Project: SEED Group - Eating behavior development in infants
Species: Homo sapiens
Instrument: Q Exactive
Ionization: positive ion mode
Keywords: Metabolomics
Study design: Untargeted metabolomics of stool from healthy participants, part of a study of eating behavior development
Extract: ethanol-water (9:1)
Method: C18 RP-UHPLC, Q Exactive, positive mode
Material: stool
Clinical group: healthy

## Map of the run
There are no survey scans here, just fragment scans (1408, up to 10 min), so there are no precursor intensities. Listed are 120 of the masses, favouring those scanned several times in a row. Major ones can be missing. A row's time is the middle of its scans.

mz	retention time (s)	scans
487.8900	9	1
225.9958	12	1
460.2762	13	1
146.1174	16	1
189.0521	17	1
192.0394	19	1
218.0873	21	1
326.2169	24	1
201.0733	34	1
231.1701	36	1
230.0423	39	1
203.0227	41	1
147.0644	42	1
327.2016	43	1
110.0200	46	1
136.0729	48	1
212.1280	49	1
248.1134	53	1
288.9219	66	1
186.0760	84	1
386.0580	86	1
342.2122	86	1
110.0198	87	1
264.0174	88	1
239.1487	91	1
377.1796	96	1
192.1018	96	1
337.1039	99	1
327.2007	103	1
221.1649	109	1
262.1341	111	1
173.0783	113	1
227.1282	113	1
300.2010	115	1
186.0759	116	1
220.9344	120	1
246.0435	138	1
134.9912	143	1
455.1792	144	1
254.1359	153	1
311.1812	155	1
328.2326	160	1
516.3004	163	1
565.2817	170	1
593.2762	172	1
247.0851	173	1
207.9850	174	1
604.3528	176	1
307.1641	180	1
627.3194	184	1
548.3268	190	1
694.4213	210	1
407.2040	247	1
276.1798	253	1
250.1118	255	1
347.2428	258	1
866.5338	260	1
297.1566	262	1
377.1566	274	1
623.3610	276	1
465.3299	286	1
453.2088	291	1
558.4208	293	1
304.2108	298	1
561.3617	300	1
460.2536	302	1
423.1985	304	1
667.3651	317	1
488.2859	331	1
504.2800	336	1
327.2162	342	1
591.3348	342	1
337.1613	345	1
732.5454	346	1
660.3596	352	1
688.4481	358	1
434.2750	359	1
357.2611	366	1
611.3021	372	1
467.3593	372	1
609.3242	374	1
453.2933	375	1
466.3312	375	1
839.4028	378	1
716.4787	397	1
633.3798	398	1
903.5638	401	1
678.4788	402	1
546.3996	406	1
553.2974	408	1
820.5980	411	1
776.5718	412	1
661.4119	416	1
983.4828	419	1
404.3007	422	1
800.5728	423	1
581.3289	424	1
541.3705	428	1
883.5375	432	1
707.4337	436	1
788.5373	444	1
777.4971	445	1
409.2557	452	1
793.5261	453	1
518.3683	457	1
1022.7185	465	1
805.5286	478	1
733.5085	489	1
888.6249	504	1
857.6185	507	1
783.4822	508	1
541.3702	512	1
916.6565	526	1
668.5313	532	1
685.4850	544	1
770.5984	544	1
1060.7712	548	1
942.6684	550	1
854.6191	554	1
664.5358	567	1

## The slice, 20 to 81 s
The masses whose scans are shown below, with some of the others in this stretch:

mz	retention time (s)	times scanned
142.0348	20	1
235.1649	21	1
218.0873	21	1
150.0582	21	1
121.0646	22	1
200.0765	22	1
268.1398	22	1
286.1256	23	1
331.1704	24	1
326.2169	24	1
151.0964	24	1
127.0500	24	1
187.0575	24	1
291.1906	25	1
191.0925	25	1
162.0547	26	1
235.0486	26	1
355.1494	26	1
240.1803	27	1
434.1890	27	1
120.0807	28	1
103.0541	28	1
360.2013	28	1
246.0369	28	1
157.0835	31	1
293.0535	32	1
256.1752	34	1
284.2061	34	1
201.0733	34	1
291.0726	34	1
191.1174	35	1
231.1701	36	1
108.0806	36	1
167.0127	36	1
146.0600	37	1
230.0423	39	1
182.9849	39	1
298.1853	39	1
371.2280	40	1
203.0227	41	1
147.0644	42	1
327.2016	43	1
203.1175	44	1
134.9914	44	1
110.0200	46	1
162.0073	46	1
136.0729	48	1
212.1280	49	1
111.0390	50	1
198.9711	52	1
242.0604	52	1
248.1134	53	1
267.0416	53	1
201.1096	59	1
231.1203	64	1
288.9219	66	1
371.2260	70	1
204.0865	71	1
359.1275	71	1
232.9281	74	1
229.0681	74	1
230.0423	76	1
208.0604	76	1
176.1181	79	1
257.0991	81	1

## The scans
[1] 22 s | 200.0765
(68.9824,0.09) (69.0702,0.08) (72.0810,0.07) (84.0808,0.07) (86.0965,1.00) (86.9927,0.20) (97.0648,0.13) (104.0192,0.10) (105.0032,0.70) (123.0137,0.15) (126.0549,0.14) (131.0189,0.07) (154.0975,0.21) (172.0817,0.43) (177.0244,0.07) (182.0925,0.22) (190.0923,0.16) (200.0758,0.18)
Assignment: Mass differences fit CO to 172.0817. Formula: undetermined. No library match.

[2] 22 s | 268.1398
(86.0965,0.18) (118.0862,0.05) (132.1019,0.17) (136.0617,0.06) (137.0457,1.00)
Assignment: Ion C11H18N5O3+, likely [M+H]+ of C11H17N5O3; structure open. Likely class: Carboxylic acids and derivatives.
Peak assignments:
137.0457 C5H5N4O+ (loss of C6H13NO2)
136.0617 C5H6N5+ (loss of C6H12O3)
132.1019 C6H14NO2+ (loss of C5H4N4O)
118.0862 C5H12NO2+ (loss of C6H6N4O)
86.0965 C5H12N+ (loss of C6H6N4O3)

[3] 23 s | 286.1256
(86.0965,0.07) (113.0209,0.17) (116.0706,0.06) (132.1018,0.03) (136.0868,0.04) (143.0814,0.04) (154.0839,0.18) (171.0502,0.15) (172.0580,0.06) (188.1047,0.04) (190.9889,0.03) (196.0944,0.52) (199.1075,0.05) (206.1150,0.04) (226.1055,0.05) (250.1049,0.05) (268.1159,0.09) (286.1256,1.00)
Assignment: Ion C11H21NNaO6+, likely [M+Na]+ of C11H21NO6; structure open.
Peak assignments:
286.1256 precursor
268.1159 C11H19NNaO5+ (loss of H2O)
226.1055 C9H17NNaO4+ (loss of C2H4O2)
206.1150 C10H17NNaO2+ (loss of CH4O4)
196.0944 C8H15NNaO3+ (loss of C3H6O3)
172.0580 C5H11NNaO4+ (loss of C6H10O2)
154.0839 C6H13NNaO2+ (loss of C5H8O4)
132.1018 C6H14NO2+ (loss of C5H7NaO4)
116.0706 C5H10NO2+ (loss of C6H11NaO4)
113.0209 C3H6NaO3+ (loss of C8H15NO3)
86.0965 C5H12N+

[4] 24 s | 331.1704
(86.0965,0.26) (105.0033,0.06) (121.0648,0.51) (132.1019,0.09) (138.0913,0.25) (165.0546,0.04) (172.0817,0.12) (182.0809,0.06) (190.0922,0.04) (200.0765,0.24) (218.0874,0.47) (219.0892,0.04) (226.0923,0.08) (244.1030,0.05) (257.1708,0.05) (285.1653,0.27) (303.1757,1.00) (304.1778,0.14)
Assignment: Mass differences fit CO to 303.1757, CH2O2 to 285.1653. By mass alone: 138.0913 C8H12NO+, 132.1019 C6H14NO2+, 121.0648 C8H9O+, 86.0965 C5H12N+. Formula: undetermined. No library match.

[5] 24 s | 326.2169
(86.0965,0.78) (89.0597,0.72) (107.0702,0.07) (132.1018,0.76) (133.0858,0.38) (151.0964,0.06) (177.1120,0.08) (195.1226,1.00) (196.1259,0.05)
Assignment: Best ion formula, uncertain: C14H32NO7+. This ion alone may not settle the call.
Peak assignments:
195.1226 C8H19O5+ (loss of C6H13NO2)
177.1120 C8H17O4+ (loss of C6H15NO3)
151.0964 C6H15O4+ (loss of C8H17NO3)
132.1018 C6H14NO2+ (loss of C8H18O5)
107.0702 C4H11O3+
89.0597 C4H9O2+
86.0965 C5H12N+

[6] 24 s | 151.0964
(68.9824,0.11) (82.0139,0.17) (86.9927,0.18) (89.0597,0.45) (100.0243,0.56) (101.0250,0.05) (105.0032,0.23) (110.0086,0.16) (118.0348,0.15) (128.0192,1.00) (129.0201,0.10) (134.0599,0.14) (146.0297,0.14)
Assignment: Composition C6H15O4+; not identified further. Some main peaks are unassigned, so the spectrum may be mixed.

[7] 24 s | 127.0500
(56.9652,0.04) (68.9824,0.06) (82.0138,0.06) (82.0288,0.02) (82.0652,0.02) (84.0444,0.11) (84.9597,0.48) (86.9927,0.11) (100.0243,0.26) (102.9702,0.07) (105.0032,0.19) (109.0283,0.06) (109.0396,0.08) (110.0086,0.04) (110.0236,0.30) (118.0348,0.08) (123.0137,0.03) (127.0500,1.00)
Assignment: Likely Thymine, Cc1cnc(O)nc1O (C5H6N2O2, [M+H]+).

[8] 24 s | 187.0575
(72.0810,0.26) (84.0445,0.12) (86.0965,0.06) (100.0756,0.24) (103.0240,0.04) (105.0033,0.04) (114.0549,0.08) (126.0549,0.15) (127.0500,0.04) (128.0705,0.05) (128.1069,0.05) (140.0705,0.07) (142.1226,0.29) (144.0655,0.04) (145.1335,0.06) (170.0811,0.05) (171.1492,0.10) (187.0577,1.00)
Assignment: By mass alone: 127.0500 C5H7N2O2+, 114.0549 C5H8NO2+, 84.0445 C4H6NO+. Formula: undetermined. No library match.

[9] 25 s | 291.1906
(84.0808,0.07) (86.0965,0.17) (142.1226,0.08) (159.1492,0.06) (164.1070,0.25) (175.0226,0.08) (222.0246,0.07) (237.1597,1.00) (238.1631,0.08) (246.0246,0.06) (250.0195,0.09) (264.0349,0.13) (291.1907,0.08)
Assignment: Best ion formula, uncertain: C13H27N2O5+.
Structure candidates for C13H26N2O5 [M+H]+, most likely first:
0.13 CCC(=O)NCCCCCNCC(=O)C(O)C(O)CO (in silico)
0.87 not listed
Peak assignments:
291.1907 precursor
237.1597 C13H21N2O2+ (loss of 3 H2O)
164.1070 C10H14NO+
159.1492 C8H19N2O+ (loss of C5H8O4)
142.1226 C8H16NO+ (loss of C5H11NO4)
86.0965 C5H12N+
84.0808 C5H10N+

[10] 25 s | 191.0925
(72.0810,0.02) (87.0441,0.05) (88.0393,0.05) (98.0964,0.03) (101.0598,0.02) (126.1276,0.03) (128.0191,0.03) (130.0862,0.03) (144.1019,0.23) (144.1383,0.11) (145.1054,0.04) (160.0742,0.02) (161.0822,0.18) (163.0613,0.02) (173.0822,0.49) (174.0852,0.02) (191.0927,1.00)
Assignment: Ion C9H11N4O+, likely [M+H]+ of C9H10N4O; structure open.
Structure candidates for C9H10N4O [M+H]+, most likely first:
0.07 (2,4-diaminoquinazolin-6-yl)methanol, Nc1nc(N)c2cc(CO)ccc2n1
0.05 Cn1cnc(-c2ccc(O)c(N)c2)n1 (in silico)
0.88 not listed
Peak assignments:
191.0927 precursor
173.0822 C9H9N4+ (loss of H2O)
163.0613 C7H7N4O+ (loss of C2H4)
161.0822 C8H9N4+ (loss of CH2O)

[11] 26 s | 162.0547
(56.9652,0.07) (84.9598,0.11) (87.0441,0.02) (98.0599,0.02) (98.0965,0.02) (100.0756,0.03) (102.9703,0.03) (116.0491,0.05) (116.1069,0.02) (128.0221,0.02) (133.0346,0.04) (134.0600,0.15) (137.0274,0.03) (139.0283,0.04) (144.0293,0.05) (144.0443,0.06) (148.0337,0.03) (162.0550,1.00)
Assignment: Ion C9H8NO2+, likely [M+H]+ of C9H7NO2; structure open.

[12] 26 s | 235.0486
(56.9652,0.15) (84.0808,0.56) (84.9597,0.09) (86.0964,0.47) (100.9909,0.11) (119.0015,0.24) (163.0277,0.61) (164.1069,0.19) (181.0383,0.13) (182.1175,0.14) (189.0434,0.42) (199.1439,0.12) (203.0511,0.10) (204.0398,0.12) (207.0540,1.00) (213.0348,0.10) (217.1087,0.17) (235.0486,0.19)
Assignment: Reads as metal adduct ion. A better scan would help confirm this.

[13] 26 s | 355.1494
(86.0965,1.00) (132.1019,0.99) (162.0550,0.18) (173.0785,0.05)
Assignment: Best ion formula, uncertain: C16H23N2O7+.
Peak assignments:
162.0550 C9H8NO2+ (loss of C7H15NO5)
132.1019 C6H14NO2+
86.0965 C5H12N+

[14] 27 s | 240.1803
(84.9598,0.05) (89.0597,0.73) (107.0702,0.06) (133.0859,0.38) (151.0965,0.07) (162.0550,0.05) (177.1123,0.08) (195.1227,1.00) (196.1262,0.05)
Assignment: Likely 3,6,9,12-Tetraoxatetradecan-1-ol, CCOCCOCCOCCOCCO (C10H22O5, [M+NH4]+). Likely class: Organooxygen compounds.
Structure candidates for C10H22O5 [M+NH4]+, most likely first:
0.72 3,6,9,12-Tetraoxatetradecan-1-ol, CCOCCOCCOCCOCCO
0.28 not listed
Peak assignments:
195.1227 C8H19O5+ (loss of C2H7N)
177.1123 C8H17O4+
151.0965 C6H15O4+ (piece *OCCOCCOCCO)
107.0702 C4H11O3+ (piece *OCCOCCO)
89.0597 C4H9O2+

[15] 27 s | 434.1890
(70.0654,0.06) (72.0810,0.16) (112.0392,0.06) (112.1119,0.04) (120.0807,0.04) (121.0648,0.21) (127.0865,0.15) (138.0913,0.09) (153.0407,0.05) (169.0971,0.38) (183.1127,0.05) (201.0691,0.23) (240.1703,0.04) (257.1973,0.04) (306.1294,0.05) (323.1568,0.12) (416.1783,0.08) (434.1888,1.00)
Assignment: Ion C17H32N5O4S2+, likely [M+H]+ of C17H31N5O4S2; structure open. Likely class: Carboxylic acids and derivatives.
Peak assignments:
434.1888 precursor
416.1783 C17H30N5O3S2+ (loss of H2O)
323.1568 C12H27N4O2S2+ (loss of C5H5NO2)
306.1294 C12H24N3O2S2+ (loss of C5H8N2O2)
257.1973 C12H25N4O2+ (loss of C5H7NO2S2)
240.1703 C12H22N3O2+ (loss of C5H10N2O2S2)
183.1127 C9H15N2O2+
169.0971 C8H13N2O2+
138.0913 C8H12NO+
127.0865 C6H11N2O+
121.0648 C8H9O+
120.0807 C8H10N+
112.1119 C7H14N+
112.0392 C5H6NO2+
72.0810 C4H10N+
70.0654 C4H8N+

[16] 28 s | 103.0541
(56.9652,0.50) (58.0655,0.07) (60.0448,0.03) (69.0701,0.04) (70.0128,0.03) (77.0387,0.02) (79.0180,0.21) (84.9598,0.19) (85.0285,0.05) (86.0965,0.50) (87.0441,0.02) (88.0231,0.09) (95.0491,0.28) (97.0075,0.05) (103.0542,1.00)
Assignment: Formula: undetermined. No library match.

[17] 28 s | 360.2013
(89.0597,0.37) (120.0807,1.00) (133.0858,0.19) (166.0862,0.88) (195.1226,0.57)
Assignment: Tentative formulas, best first: C17H30NO7+ 0.89. Under C17H30NO7+: assigned ions: 195.1226 C8H19O5+, 166.0862 C9H12NO2+, 89.0597 C4H9O2+. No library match.

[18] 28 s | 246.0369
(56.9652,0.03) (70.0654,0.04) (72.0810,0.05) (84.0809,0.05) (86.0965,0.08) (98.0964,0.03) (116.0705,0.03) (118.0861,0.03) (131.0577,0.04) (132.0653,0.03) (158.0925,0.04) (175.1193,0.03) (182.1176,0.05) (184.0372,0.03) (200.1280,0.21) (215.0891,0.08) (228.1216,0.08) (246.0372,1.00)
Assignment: Composition C10H9NNaO5+; not identified further. This ion alone may not settle the call.

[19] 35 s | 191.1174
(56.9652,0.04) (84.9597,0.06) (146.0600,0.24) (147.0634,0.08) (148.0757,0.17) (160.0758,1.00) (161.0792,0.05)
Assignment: Likely N-Methylserotonin, CNCCc1c[nH]c2ccc(O)cc12 (C11H14N2O, [M+H]+). Likely class: Indoles and derivatives.
Structure candidates for C11H14N2O [M+H]+, most likely first:
0.74 N-Methylserotonin, CNCCc1c[nH]c2ccc(O)cc12
0.26 not listed
Peak assignments:
160.0758 C10H10NO+ (loss of CH5N)
148.0757 C9H10NO+ (loss of C2H5N)
146.0600 C9H8NO+ (loss of C2H7N)

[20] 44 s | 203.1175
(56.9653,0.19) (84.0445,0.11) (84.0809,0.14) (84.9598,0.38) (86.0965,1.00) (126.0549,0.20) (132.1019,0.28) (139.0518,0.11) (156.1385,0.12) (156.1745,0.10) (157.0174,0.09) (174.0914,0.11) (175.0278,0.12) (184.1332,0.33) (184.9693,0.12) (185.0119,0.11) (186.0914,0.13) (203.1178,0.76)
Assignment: Best ion formula, uncertain: C12H15N2O+.

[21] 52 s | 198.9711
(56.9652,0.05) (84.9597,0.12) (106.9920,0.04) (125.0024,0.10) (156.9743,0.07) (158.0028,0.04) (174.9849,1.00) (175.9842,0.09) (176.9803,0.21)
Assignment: Reads as inorganic or metal-containing ion. A better scan would help confirm this.

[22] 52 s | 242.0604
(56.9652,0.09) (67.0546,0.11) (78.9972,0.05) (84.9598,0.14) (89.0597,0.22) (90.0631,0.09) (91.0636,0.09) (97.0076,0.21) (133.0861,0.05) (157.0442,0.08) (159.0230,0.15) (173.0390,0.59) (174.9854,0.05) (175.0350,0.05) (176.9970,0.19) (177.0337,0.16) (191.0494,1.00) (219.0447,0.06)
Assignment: By mass alone: 89.0597 C4H9O2+, 67.0546 C5H7+. Formula: undetermined. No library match.

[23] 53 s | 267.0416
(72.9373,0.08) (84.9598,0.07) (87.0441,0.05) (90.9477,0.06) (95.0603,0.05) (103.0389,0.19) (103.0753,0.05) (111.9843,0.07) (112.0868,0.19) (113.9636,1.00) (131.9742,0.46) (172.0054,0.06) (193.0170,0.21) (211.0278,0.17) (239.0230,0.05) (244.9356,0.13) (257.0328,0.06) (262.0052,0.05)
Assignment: Reads as iron adduct ion (FeC10H15N2O3+).

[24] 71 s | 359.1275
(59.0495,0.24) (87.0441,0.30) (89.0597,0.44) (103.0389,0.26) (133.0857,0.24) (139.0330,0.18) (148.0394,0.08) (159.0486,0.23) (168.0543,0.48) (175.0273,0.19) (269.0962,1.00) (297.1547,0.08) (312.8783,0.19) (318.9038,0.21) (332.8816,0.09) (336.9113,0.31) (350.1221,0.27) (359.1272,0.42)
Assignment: By mass alone: 103.0389 C4H7O3+, 89.0597 C4H9O2+, 87.0441 C4H7O2+, 59.0495 C3H7O+. Formula: undetermined. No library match.

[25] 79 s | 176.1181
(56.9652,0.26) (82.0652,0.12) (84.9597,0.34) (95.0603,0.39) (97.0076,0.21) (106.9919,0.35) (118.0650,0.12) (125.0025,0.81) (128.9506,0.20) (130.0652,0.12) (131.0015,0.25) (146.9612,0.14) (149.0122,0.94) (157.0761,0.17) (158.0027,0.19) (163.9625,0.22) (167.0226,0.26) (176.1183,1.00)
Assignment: Best ion formula, uncertain: C10H14N3+. Some main peaks are unassigned, so the spectrum may be mixed.

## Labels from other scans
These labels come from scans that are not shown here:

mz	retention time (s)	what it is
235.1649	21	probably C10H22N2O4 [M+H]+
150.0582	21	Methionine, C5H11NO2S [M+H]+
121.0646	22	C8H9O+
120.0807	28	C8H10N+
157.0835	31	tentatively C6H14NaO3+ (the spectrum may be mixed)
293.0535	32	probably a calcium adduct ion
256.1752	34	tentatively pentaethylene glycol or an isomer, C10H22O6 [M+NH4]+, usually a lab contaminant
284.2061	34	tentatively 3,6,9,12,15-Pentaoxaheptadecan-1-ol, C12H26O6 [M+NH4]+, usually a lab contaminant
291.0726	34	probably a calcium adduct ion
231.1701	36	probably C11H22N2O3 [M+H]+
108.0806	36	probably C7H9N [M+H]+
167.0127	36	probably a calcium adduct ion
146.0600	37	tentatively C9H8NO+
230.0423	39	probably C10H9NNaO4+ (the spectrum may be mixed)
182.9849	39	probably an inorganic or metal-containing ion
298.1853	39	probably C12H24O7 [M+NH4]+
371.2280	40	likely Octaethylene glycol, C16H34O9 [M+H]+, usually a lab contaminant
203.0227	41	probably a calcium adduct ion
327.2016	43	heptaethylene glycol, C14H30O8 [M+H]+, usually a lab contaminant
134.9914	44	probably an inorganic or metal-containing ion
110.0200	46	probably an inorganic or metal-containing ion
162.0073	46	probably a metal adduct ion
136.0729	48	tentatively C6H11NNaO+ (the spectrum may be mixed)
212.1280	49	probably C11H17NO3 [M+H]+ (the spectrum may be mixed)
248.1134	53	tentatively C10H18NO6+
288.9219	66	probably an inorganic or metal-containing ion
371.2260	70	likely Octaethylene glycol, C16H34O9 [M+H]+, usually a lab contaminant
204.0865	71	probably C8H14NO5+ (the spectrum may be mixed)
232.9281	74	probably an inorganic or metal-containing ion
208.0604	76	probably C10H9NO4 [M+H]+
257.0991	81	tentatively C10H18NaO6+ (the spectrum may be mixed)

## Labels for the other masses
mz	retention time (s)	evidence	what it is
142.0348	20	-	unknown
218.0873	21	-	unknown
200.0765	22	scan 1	unknown
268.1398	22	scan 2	probably C11H17N5O3 [M+H]+
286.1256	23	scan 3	probably C11H21NO6 [M+Na]+
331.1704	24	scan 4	unknown
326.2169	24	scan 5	tentatively C14H32NO7+
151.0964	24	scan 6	probably C6H15O4+ (the spectrum may be mixed)
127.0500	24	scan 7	likely Thymine, C5H6N2O2 [M+H]+
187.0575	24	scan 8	unknown
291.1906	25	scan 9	tentatively C13H27N2O5+
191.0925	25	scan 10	probably C9H10N4O [M+H]+
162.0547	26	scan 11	probably C9H7NO2 [M+H]+
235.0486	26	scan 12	probably a metal adduct ion
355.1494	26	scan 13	tentatively C16H23N2O7+
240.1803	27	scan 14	likely 3,6,9,12-Tetraoxatetradecan-1-ol, C10H22O5 [M+NH4]+, usually a lab contaminant
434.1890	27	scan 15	probably C17H31N5O4S2 [M+H]+
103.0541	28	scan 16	unknown
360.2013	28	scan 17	unknown
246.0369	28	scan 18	probably C10H9NNaO5+
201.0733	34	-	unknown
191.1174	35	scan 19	likely N-Methylserotonin, C11H14N2O [M+H]+
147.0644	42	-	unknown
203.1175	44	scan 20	tentatively C12H15N2O+
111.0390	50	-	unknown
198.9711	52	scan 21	probably an inorganic or metal-containing ion
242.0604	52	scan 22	unknown
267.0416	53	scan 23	probably an iron adduct ion
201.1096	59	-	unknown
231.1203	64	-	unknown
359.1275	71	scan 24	unknown
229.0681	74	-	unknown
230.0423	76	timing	probably [M+Na]+ of the molecule that gives 208.0604 (C10H9NO4)
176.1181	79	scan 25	tentatively C10H14N3+ (the spectrum may be mixed)

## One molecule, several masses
- At 76 s, 2 masses probably come from one molecule, C10H9NO4: 208.0604 [M+H]+ and 230.0423 [M+Na]+.